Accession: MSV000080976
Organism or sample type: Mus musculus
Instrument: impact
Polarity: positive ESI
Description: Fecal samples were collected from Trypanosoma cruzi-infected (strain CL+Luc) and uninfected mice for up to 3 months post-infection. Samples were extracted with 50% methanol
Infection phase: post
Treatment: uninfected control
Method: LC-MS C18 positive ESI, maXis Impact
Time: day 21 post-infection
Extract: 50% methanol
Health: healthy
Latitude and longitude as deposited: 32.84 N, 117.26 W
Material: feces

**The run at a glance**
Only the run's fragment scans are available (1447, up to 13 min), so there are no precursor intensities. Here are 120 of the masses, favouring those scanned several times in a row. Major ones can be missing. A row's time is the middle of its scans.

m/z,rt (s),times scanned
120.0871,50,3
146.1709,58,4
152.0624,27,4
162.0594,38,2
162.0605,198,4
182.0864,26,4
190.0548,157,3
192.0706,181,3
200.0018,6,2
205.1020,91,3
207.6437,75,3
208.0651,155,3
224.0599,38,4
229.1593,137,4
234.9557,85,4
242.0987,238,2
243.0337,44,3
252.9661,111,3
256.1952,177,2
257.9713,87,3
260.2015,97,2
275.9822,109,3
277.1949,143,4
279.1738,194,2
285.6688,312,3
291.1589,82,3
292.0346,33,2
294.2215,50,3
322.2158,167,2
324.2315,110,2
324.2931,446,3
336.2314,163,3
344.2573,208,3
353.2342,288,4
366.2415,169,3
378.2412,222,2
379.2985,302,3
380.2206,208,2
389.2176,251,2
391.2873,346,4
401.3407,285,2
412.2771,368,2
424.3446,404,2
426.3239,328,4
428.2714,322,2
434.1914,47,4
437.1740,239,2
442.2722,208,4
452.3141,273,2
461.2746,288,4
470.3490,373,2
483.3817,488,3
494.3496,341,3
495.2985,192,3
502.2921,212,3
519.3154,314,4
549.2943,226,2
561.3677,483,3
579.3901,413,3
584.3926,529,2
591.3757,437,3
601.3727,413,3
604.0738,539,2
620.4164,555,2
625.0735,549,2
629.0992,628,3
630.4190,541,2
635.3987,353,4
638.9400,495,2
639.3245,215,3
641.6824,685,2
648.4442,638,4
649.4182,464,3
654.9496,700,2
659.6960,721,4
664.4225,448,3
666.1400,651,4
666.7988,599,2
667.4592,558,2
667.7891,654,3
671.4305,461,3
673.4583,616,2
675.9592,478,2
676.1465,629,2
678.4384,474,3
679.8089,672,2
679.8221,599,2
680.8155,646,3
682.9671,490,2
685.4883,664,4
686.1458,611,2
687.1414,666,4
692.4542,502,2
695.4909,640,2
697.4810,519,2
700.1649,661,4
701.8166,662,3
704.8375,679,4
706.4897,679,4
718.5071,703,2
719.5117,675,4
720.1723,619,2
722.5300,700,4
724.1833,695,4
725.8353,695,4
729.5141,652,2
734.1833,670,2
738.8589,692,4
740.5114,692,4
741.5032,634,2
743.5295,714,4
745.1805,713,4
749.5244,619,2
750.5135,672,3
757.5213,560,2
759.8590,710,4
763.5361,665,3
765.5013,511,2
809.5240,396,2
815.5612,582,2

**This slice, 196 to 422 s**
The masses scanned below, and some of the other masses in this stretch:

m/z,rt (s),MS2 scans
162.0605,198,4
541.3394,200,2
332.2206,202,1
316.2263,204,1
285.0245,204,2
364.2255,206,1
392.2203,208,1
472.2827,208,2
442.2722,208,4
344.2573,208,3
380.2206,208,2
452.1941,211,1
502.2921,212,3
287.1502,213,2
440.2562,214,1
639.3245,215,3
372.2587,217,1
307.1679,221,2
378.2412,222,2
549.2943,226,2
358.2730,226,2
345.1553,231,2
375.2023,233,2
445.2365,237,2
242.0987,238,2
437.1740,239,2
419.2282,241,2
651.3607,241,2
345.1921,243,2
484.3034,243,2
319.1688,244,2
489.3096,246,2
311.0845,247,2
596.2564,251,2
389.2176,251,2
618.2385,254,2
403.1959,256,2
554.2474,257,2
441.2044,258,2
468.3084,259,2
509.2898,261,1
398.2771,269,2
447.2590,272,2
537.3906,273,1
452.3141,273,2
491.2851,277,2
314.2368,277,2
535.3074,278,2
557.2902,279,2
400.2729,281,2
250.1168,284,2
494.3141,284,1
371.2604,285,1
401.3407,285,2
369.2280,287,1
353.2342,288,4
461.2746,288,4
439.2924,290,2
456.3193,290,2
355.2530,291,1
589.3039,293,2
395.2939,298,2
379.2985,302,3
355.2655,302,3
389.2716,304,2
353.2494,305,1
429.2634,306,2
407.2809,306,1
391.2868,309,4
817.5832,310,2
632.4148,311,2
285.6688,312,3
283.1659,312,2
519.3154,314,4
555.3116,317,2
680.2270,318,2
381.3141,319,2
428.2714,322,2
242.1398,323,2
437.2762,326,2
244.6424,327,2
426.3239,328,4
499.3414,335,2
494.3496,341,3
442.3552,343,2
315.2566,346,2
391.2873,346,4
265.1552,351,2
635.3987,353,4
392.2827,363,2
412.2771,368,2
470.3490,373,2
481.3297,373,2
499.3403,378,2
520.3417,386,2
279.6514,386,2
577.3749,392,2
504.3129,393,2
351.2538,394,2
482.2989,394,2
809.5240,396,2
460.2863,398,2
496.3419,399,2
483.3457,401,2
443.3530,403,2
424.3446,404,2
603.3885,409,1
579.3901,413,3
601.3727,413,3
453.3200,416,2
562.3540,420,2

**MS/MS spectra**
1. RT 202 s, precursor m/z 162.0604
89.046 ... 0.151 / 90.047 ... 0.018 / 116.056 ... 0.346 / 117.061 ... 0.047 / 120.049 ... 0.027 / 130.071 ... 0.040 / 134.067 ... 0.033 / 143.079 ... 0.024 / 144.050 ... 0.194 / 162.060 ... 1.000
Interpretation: Best ion formula, uncertain: C6H12NO2S+. A better scan would help confirm this.

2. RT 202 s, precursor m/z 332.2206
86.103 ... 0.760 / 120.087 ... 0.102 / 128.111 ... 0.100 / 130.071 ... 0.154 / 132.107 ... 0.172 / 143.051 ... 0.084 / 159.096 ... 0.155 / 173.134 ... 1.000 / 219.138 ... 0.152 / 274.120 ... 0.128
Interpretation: Best ion formula, uncertain: C15H30N3O5+.

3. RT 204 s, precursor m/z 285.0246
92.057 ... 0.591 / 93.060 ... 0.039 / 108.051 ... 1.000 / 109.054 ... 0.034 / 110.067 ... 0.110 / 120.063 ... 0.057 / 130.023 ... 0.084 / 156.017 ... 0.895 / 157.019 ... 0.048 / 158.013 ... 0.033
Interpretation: Best ion formula, uncertain: C10H10ClN4O2S+. A better scan would help confirm this. Some main peaks are unassigned, so the spectrum may be mixed.

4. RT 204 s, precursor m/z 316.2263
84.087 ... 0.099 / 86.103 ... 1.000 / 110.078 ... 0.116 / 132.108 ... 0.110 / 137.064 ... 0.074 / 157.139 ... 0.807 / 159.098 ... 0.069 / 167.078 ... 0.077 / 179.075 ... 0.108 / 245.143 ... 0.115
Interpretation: Best ion formula, uncertain: C15H30N3O4+. Some main peaks are unassigned, so the spectrum may be mixed.

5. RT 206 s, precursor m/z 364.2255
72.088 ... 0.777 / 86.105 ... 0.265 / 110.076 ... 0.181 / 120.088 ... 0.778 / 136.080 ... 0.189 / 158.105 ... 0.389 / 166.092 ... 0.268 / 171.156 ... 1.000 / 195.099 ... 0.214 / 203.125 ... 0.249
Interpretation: Best ion formula, uncertain: C19H30N3O4+. Some main peaks are unassigned, so the spectrum may be mixed.

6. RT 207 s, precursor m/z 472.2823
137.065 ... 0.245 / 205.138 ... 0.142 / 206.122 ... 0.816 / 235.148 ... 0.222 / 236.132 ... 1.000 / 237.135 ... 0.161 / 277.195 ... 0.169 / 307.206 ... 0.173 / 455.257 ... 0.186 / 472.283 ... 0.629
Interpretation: Best ion formula, uncertain: C26H38N3O5+. (p = 0.64).
Possible structures for C26H37N3O5 [M+H]+ (probability):
COc1cc(CCC(=O)NCCCN(CCCCN)C(=O)CCc2ccc(O)cc2)ccc1O (in silico) 7%
COc1cc(CCC(=O)NCCCCNCCCNC(=O)CCc2ccc(O)cc2)ccc1O (in silico) 3%
something else 90%
Peak assignments:
235.148 C18H19+
455.257 C26H35N2O5+
472.283 C26H38N3O5+ (precursor)

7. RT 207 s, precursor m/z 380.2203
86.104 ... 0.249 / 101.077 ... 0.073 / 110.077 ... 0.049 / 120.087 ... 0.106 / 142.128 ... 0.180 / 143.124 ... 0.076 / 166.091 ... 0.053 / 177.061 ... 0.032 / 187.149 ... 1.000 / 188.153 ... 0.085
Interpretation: Likely formula C19H29N3O5 ([M+H]+, ion C19H30N3O5+). (p = 0.91).
Possible structures for C19H29N3O5 [M+H]+ (probability):
Thr-Leu-Phe, CC(C)CC(NC(=O)C(N)C(C)O)C(=O)NC(Cc1ccccc1)C(=O)O 12%
Thr-Ile-Phe, CCC(C)C(NC(=O)C(N)C(C)O)C(=O)NC(Cc1ccccc1)C(=O)O 11%
something else 77%
Peak assignments:
187.149 C14H19+

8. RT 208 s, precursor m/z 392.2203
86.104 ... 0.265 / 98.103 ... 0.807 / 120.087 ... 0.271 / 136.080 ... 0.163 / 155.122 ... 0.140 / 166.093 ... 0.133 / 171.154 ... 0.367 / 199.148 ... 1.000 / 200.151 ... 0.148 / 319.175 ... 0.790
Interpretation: Best ion formula, uncertain: C20H30N3O5+. A better scan would help confirm this.

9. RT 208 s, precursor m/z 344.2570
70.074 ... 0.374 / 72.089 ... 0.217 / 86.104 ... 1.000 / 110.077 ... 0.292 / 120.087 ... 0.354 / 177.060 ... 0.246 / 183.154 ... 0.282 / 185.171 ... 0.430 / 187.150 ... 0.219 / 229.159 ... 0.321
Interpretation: Best ion formula, uncertain: C17H34N3O4+. A better scan would help confirm this. Some main peaks are unassigned, so the spectrum may be mixed.

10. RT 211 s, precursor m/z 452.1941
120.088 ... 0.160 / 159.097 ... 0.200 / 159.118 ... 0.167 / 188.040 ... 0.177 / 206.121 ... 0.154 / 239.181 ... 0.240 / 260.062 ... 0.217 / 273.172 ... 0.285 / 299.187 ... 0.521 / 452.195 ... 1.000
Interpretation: Fragments with one fitting formula: 159.118 C12H15+. Formula: undetermined. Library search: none.

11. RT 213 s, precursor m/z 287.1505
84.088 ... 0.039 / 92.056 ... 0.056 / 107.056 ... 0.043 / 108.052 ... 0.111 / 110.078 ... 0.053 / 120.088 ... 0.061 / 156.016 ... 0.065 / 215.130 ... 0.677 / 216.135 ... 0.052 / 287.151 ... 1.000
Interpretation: Likely formula C12H24O6 ([M+Na]+, ion C12H24NaO6+). (p = 0.82). Likely class: Carboxylic acids and derivatives. A better scan would help confirm this.
Possible structures for C12H24O6 [M+Na]+ (probability):
3-[2-[2-(2-propoxyethoxy)ethoxy]ethoxy]propanoic acid, CCCOCCOCCOCCOCCC(=O)O 39%
something else 61%
Peak assignments:
215.130 C11H19O4+
287.151 C12H24NaO6+ (precursor)

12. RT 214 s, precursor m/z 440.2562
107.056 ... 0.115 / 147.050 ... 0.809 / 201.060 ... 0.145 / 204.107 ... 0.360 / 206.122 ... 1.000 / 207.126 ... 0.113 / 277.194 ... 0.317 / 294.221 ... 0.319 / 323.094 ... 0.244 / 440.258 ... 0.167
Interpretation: Composition C25H34N3O4+; not identified further. A better scan would help confirm this. Some main peaks are unassigned, so the spectrum may be mixed.

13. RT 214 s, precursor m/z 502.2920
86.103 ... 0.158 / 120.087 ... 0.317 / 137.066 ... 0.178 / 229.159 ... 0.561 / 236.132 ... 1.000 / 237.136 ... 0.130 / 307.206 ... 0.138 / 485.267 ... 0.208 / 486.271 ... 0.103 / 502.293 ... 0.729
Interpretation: Likely formula C27H39N3O6 ([M+H]+, ion C27H40N3O6+). (p = 0.77).
Possible structures for C27H39N3O6 [M+H]+ (probability):
COc1cc(CCC(=O)NCCCCNCCCNC(=O)CCc2ccc(O)c(OC)c2)ccc1O (in silico) 7%
COc1cc(CCC(=O)NCCCCN(CCCN)C(=O)CCc2ccc(O)c(OC)c2)ccc1O (in silico) 4%
COc1ccc(CCC(=O)NCCCCNCCCNC(=O)CCc2ccc(OC)c(O)c2)cc1O (in silico) 3%
something else 86%
Peak assignments:
485.267 C27H37N2O6+
502.293 C27H40N3O6+ (precursor)

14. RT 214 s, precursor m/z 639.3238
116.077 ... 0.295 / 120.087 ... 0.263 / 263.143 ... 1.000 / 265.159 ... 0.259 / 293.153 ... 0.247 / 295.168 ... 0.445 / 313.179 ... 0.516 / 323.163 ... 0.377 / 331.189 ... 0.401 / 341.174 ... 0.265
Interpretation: Best ion formula, uncertain: C30H47N4O11+. (p = 0.64).
Possible structures for C30H46N4O11 [M+H]+ (probability):
CC(C)CC(NC(=O)C(NCC(=O)C(O)C(O)C(O)CO)C(C)O)C(=O)NC(Cc1ccccc1)C(=O)N1CCCC1C(=O)O (in silico) 14%
something else 86%
Peak assignments:
323.163 C16H23N2O5+

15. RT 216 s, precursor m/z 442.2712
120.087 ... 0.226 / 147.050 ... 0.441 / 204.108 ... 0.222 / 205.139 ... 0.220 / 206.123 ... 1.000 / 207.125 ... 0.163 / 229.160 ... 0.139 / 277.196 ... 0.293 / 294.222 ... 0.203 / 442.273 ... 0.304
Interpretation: Best ion formula, uncertain: C25H36N3O4+. A better scan would help confirm this. Some main peaks are unassigned, so the spectrum may be mixed.

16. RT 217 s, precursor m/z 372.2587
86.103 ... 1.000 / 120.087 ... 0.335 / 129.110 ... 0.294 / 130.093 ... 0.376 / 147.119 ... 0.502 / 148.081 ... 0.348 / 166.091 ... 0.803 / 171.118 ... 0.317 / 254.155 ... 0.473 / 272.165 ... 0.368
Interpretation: Formula: undetermined. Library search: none.

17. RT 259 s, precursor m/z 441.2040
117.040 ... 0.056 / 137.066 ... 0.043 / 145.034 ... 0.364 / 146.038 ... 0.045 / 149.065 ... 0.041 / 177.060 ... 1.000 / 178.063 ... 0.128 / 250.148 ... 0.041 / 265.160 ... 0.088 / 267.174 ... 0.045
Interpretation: [M+H]+ of C24H28N2O6: Diferuloyl putrescine, COc1cc(C=CC(=O)NCCCCNC(=O)C=Cc2ccc(O)c(OC)c2)ccc1O. (p = 0.92).
Possible structures for C24H28N2O6 [M+H]+ (probability):
Diferuloyl putrescine, COc1cc(C=CC(=O)NCCCCNC(=O)C=Cc2ccc(O)c(OC)c2)ccc1O 92%
something else 8%
Peak assignments:
265.160 C19H21O+

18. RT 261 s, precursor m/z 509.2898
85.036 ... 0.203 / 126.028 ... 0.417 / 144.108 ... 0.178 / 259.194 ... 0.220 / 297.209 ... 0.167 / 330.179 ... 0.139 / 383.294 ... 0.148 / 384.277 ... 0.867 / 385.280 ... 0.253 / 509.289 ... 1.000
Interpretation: Likely formula C23H44N2O8S ([M+H]+, ion C23H45N2O8S+). (p = 0.94).
Possible structures for C23H44N2O8S [M+H]+ (probability):
C[N+](C)(C)CC(CC(=O)[O-])OC(=O)CCCCCCCCCCCCC(=O)NCCS(=O)(=O)O (in silico) 22%
something else 78%
Peak assignments:
297.209 C17H29O4+
383.294 C21H39N2O4+
384.277 C21H38NO5+
509.289 C23H45N2O8S+ (precursor)

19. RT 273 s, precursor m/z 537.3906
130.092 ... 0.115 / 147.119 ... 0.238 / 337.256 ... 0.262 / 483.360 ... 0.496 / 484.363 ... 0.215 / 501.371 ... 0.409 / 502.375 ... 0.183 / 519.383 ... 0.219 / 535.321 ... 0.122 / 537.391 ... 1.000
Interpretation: Lys-CA, CC(CCC(=O)NC(CCCCN)C(=O)O)C1CCC2C3C(O)CC4CC(O)CCC4(C)C3CC(O)C12C or a close isomer (C30H52N2O6, [M+H]+). (p = 0.92).
Possible structures for C30H52N2O6 [M+H]+ (probability):
Lys-CA, CC(CCC(=O)NC(CCCCN)C(=O)O)C1CCC2C3C(O)CC4CC(O)CCC4(C)C3CC(O)C12C 21%
CC(CCC(=O)NC(CCCCN)C(=O)O)C1C(O)CC2C3C(O)CC4CC(O)CCC4(C)C3CCC21C (in silico) 3%
something else 76%
Peak assignments:
147.119 C11H15+
483.360 C30H47N2O3+
501.371 C30H49N2O4+
519.383 C30H51N2O5+
537.391 C30H53N2O6+ (precursor)

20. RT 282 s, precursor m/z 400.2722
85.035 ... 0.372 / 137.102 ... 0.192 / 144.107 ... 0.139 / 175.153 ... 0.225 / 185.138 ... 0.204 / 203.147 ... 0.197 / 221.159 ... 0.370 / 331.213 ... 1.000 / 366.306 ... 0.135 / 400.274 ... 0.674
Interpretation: Composition C21H38NO6+; not identified further.

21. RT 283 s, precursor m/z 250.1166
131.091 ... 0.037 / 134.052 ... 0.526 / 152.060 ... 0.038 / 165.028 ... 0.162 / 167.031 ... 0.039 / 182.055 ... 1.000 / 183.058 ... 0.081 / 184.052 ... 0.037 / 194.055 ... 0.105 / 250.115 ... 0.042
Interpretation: Losses from the precursor: C4H8 to 194.055, C5H8 to 182.055. Formula: undetermined. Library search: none.

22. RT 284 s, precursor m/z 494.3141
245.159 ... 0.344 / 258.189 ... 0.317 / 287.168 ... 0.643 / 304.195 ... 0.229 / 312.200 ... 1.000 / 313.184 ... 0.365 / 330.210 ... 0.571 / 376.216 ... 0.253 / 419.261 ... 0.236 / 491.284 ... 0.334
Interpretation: Best ion formula, uncertain: C27H44NO7+. This spectrum alone may not be enough to confirm it.

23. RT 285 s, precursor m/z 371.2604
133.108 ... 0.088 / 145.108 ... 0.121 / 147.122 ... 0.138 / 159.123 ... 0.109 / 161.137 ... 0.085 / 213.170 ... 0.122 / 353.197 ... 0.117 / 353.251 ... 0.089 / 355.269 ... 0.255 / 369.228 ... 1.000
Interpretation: Composition C24H35O3+; not identified further. Some main peaks are unassigned, so the spectrum may be mixed.

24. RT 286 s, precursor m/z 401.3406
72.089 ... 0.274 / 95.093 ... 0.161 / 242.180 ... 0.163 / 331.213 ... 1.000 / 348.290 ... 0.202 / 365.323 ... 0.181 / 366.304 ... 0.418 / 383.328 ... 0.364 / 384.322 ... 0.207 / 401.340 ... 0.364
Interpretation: Best ion formula, uncertain: C22H45N2O4+. A better scan would help confirm this.

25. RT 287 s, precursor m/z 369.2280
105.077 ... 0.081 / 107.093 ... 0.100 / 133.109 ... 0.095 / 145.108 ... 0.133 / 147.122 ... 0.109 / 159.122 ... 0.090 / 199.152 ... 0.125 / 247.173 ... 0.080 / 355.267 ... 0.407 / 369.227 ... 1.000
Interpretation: Best ion formula, uncertain: C18H34NaO6+. Another ion of the same compound would help confirm this.

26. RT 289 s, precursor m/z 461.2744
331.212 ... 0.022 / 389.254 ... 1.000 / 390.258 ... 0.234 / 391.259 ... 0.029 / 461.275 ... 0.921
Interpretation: Likely formula C21H42O9 ([M+Na]+, ion C21H42NaO9+). (p = 0.78).
Possible structures for C21H42O9 [M+Na]+ (probability):
CC(O)COC(C)COC(C)COC(C)COC(C)COC(C)COCCC(=O)O 24%
CC(O)COC(C)COC(C)COC(C)COC(C)COC(C)COC(C)C(=O)O (in silico) 11%
something else 65%

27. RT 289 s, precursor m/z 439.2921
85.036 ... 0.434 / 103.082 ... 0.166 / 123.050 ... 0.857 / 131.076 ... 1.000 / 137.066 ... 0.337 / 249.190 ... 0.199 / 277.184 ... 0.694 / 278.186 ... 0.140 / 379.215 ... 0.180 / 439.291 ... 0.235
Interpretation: Comes out with scan 26, and together they fit one molecule, C21H42O9, as [M+Na]+ there and [M+H]+ here. So this ion is probably C21H43O9+.

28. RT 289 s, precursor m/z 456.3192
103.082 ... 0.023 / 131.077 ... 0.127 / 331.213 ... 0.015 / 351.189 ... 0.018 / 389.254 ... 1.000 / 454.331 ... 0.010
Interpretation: Appears at about the same time as scan 26, and the two masses fit one molecule, C21H42O9, as [M+Na]+ there and [M+NH4]+ here. The ion is then C21H46NO9+.

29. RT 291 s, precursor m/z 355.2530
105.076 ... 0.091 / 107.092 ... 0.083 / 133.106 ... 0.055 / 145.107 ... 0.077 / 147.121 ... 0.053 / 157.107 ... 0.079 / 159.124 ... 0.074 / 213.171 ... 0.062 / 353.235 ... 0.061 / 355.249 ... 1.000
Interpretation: Best ion formula, uncertain: C20H35O5+. A better scan would help confirm this.

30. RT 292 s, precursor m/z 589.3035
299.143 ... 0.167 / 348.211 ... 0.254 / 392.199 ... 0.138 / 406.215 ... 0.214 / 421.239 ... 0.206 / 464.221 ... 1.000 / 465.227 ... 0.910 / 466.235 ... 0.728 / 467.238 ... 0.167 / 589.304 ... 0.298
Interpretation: Likely formula C33H40N4O6 ([M+H]+, ion C33H41N4O6+). (p = 0.87).
Possible structures for C33H40N4O6 [M+H]+ (probability):
CC=C1C(=CC2=NC(=Cc3[nH]c(CC4NC(=O)C(CC)=C4C)c(C)c3CCC(=O)O)C(CCC(=O)O)=C2C)NC(=O)C1C (in silico) 13%
something else 87%
Peak assignments:
348.211 C22H26N3O+
392.199 C23H26N3O3+
406.215 C24H28N3O3+
465.227 C28H33O6+
466.235 C26H32N3O5+
589.304 C33H41N4O6+ (precursor)

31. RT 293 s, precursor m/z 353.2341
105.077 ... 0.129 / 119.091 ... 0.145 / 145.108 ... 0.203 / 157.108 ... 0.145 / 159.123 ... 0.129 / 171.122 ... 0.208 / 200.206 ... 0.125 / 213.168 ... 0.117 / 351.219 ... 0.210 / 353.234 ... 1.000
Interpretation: Best ion formula, uncertain: C20H33O5+.

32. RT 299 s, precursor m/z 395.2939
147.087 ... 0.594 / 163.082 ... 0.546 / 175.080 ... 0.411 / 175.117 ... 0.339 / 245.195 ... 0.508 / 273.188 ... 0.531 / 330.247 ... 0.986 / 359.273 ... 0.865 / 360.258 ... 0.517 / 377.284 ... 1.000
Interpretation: Best ion formula, uncertain: C22H39N2O4+. A better scan would help confirm this. Some main peaks are unassigned, so the spectrum may be mixed.

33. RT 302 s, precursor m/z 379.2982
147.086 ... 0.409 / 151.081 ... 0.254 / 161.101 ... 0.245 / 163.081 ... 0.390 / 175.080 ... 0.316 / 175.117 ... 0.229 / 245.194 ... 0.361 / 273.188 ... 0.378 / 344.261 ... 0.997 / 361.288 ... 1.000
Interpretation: Best ion formula, uncertain: C22H39N2O3+. A better scan would help confirm this. Some main peaks are unassigned, so the spectrum may be mixed.

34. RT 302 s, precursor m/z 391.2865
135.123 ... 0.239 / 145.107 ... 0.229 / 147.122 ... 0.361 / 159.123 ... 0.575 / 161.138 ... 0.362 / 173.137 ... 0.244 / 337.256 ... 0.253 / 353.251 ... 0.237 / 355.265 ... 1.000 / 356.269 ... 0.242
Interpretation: Composition C24H39O4+; not identified further. A better scan would help confirm this. Some main peaks are unassigned, so the spectrum may be mixed.

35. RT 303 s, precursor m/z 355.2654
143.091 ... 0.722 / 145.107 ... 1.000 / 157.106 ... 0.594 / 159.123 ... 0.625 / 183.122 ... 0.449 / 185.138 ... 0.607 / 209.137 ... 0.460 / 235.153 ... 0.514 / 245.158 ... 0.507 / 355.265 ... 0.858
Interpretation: Composition C24H35O2+; not identified further. Some main peaks are unassigned, so the spectrum may be mixed.

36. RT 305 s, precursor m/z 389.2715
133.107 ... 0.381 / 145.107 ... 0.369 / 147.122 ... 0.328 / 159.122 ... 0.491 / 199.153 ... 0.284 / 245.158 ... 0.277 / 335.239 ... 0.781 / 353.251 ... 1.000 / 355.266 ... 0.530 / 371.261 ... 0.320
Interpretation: [M+H-H2O]+ of C24H38O5; a weak lead is CC(CCC(=O)O)C1CCC2C3C(=O)C(O)C4CC(O)CCC4(C)C3CCC12C or something close to it. Some main peaks are unassigned, so the spectrum may be mixed.

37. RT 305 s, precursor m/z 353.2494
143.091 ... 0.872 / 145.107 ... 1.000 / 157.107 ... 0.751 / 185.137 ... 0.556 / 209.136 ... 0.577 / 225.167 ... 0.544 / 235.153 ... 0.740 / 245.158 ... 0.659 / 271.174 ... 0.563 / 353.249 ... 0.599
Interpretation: Best ion formula, uncertain: C24H33O2+. A better scan would help confirm this. Some main peaks are unassigned, so the spectrum may be mixed.

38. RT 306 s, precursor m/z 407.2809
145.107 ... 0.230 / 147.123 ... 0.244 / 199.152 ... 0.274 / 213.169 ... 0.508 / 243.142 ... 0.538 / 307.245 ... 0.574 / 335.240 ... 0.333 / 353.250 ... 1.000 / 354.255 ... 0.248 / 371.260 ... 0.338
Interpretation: [M+H]+ of C24H38O5, probably 3-alpha-7-beta-12-keto, CC(CCC(=O)O)C1CCC2C3C(O)CC4CC(O)CCC4(C)C3CC(=O)C12C.

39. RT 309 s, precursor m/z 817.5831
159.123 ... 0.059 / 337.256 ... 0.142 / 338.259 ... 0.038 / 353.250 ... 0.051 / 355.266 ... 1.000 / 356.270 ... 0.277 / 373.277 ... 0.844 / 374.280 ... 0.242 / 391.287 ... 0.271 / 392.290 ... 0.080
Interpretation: Composition C48H81O10+; not identified further. (p = 1.00).
Peak assignments:
337.256 C24H33O+
353.250 C24H33O2+
355.266 C24H35O2+
373.277 C24H37O3+
391.287 C24H39O4+

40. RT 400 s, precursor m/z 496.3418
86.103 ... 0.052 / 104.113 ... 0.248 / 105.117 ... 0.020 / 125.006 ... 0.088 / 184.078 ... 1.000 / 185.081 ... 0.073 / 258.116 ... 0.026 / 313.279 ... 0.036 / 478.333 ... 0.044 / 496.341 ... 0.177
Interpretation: Composition C24H51NO7P+; not identified further. (p = 0.99). Likely class: Glycerophospholipids.
Peak assignments:
184.078 C12H10NO+
478.333 C24H49NO6P+
496.341 C24H51NO7P+ (precursor)

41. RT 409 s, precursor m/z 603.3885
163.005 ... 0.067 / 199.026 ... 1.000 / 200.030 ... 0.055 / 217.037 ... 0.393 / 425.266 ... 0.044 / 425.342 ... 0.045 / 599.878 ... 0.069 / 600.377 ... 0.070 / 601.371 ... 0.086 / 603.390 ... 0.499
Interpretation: Likely formula C33H56O8 ([M+Na]+, ion C33H56NaO8+). (p = 0.93).
Peak assignments:
199.026 C8H7O6+
217.037 C8H9O7+
425.266 C25H38NaO4+
603.390 C33H56NaO8+ (precursor)

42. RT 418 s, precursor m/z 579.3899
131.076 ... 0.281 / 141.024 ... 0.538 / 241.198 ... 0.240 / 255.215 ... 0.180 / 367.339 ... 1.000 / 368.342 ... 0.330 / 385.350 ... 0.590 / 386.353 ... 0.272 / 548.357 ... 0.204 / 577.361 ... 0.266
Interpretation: Composition C33H55O8+; not identified further. (p = 0.99).
Peak assignments:
241.198 C18H25+
255.215 C19H27+
367.339 C27H43+
385.350 C27H45O+

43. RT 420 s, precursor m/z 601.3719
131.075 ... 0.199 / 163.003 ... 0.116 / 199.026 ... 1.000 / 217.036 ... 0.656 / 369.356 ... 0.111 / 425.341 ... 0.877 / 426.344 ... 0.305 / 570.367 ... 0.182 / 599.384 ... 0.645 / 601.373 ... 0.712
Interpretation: Composition C33H54NaO8+; not identified further. (p = 0.95). Likely class: Steroids and steroid derivatives. Another ion of the same compound would help confirm this.
Peak assignments:
199.026 C8H7O6+
217.036 C8H9O7+
369.356 C27H45+
425.341 C27H46NaO2+
601.373 C33H54NaO8+ (precursor)

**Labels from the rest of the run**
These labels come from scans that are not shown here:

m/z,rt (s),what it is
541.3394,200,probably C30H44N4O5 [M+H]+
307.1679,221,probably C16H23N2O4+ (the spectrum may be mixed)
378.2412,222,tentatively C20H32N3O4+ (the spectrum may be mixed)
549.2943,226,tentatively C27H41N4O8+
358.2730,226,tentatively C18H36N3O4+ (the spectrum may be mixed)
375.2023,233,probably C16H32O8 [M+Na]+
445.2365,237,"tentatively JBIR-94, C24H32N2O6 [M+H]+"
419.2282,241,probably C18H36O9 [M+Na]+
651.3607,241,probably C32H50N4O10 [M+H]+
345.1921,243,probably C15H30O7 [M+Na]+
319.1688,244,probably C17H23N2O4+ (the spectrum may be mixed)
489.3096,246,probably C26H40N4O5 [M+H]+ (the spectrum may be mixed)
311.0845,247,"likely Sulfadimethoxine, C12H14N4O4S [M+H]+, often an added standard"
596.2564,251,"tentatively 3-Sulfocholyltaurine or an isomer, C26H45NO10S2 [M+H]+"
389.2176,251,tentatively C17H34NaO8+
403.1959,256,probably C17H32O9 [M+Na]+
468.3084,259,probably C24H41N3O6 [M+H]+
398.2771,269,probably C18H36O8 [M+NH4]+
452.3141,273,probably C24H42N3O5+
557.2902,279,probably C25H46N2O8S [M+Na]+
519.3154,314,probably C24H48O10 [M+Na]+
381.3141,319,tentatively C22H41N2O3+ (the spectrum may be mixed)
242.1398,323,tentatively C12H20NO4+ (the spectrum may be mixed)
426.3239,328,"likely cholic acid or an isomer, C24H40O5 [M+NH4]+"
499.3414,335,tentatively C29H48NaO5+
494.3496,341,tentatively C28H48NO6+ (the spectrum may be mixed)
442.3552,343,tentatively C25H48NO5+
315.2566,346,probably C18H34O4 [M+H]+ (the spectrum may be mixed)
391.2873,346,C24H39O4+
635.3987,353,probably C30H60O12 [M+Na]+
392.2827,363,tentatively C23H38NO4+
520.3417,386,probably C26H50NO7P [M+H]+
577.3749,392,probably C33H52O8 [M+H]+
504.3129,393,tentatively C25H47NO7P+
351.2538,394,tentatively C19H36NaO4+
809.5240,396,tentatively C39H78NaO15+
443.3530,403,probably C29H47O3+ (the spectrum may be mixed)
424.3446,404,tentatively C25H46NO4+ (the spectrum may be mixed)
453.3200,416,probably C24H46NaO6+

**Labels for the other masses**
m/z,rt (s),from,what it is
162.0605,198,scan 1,tentatively C6H12NO2S+
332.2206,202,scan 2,tentatively C15H30N3O5+
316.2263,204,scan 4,tentatively C15H30N3O4+ (the spectrum may be mixed)
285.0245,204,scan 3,tentatively C10H10ClN4O2S+ (the spectrum may be mixed)
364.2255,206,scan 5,tentatively C19H30N3O4+ (the spectrum may be mixed)
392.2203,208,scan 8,tentatively C20H30N3O5+
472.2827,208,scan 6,tentatively C26H38N3O5+
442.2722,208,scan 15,tentatively C25H36N3O4+ (the spectrum may be mixed)
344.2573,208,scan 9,tentatively C17H34N3O4+ (the spectrum may be mixed)
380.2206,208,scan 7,probably C19H29N3O5 [M+H]+
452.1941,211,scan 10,unknown
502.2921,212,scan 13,probably C27H39N3O6 [M+H]+
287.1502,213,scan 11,probably C12H24O6 [M+Na]+
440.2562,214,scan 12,probably C25H34N3O4+ (the spectrum may be mixed)
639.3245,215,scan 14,tentatively C30H47N4O11+
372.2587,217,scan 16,unknown
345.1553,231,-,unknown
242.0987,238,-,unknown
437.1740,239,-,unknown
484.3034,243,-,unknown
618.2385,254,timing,probably [M+Na]+ of the molecule that gives 596.2564 (tentatively 3-Sulfocholyltaurine or an isomer)
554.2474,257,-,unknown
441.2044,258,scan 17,"Diferuloyl putrescine, C24H28N2O6 [M+H]+"
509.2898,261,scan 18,probably C23H44N2O8S [M+H]+
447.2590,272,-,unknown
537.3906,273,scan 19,"Lys-CA or an isomer, C30H52N2O6 [M+H]+"
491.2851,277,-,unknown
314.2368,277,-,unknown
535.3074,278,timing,probably [M+H]+ of the molecule that gives 557.2902 (C25H46N2O8S)
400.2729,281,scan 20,probably C21H38NO6+
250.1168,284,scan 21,unknown
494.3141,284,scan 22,tentatively C27H44NO7+
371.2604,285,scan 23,probably C24H35O3+ (the spectrum may be mixed)
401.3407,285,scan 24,tentatively C22H45N2O4+
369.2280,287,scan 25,tentatively C18H34NaO6+
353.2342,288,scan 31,tentatively C20H33O5+
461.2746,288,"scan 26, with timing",probably [M+Na]+ of the molecule that gives 456.3193 (C21H42O9)
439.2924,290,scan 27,tentatively C21H43O9+ (the spectrum may be mixed)
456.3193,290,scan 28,probably C21H42O9 [M+NH4]+
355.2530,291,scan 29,tentatively C20H35O5+
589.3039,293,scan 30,probably C33H40N4O6 [M+H]+
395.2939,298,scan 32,tentatively C22H39N2O4+ (the spectrum may be mixed)
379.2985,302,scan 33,tentatively C22H39N2O3+ (the spectrum may be mixed)
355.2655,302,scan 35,probably C24H35O2+ (the spectrum may be mixed)
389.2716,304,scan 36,"tentatively CC(CCC(=O)O)C1CCC2C3C(=O)C(O)C4CC(O)CCC4(C)C3CCC12C or an isomer, C24H38O5 [M+H-H2O]+ (the spectrum may be mixed)"
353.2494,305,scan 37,tentatively C24H33O2+ (the spectrum may be mixed)
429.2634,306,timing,probably [M+Na]+ of the molecule that gives 407.2809 (likely 3-alpha-7-beta-12-keto)
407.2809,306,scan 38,"likely 3-alpha-7-beta-12-keto, C24H38O5 [M+H]+"
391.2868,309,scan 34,probably C24H39O4+ (the spectrum may be mixed)
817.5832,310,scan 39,C48H81O10+
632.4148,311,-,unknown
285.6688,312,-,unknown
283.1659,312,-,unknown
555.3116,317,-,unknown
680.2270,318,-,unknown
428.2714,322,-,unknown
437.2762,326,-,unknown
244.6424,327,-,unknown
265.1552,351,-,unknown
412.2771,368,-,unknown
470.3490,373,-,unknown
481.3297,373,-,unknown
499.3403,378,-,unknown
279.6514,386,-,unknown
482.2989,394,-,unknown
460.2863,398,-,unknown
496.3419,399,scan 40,C24H51NO7P+
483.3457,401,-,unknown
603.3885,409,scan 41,probably C33H56O8 [M+Na]+
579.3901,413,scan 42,C33H55O8+
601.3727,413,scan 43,probably C33H54NaO8+
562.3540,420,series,"likely an ethoxylated polymer, one of a series 44.026 Da apart in neutral mass"

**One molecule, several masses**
- At 251 s, 2 masses probably come from one molecule, tentatively 3-Sulfocholyltaurine or an isomer (C26H45NO10S2): 596.2564 [M+H]+ and 618.2385 [M+Na]+.
- At 279 s, 2 masses probably come from one molecule, C25H46N2O8S: 557.2902 [M+Na]+ and 535.3074 [M+H]+.
- At 290 s, 2 masses probably come from one molecule, C21H42O9: 456.3193 [M+NH4]+ and 461.2746 [M+Na]+.
- At 306 s, 2 masses probably come from one molecule, likely 3-alpha-7-beta-12-keto (C24H38O5): 407.2809 [M+H]+ and 429.2634 [M+Na]+.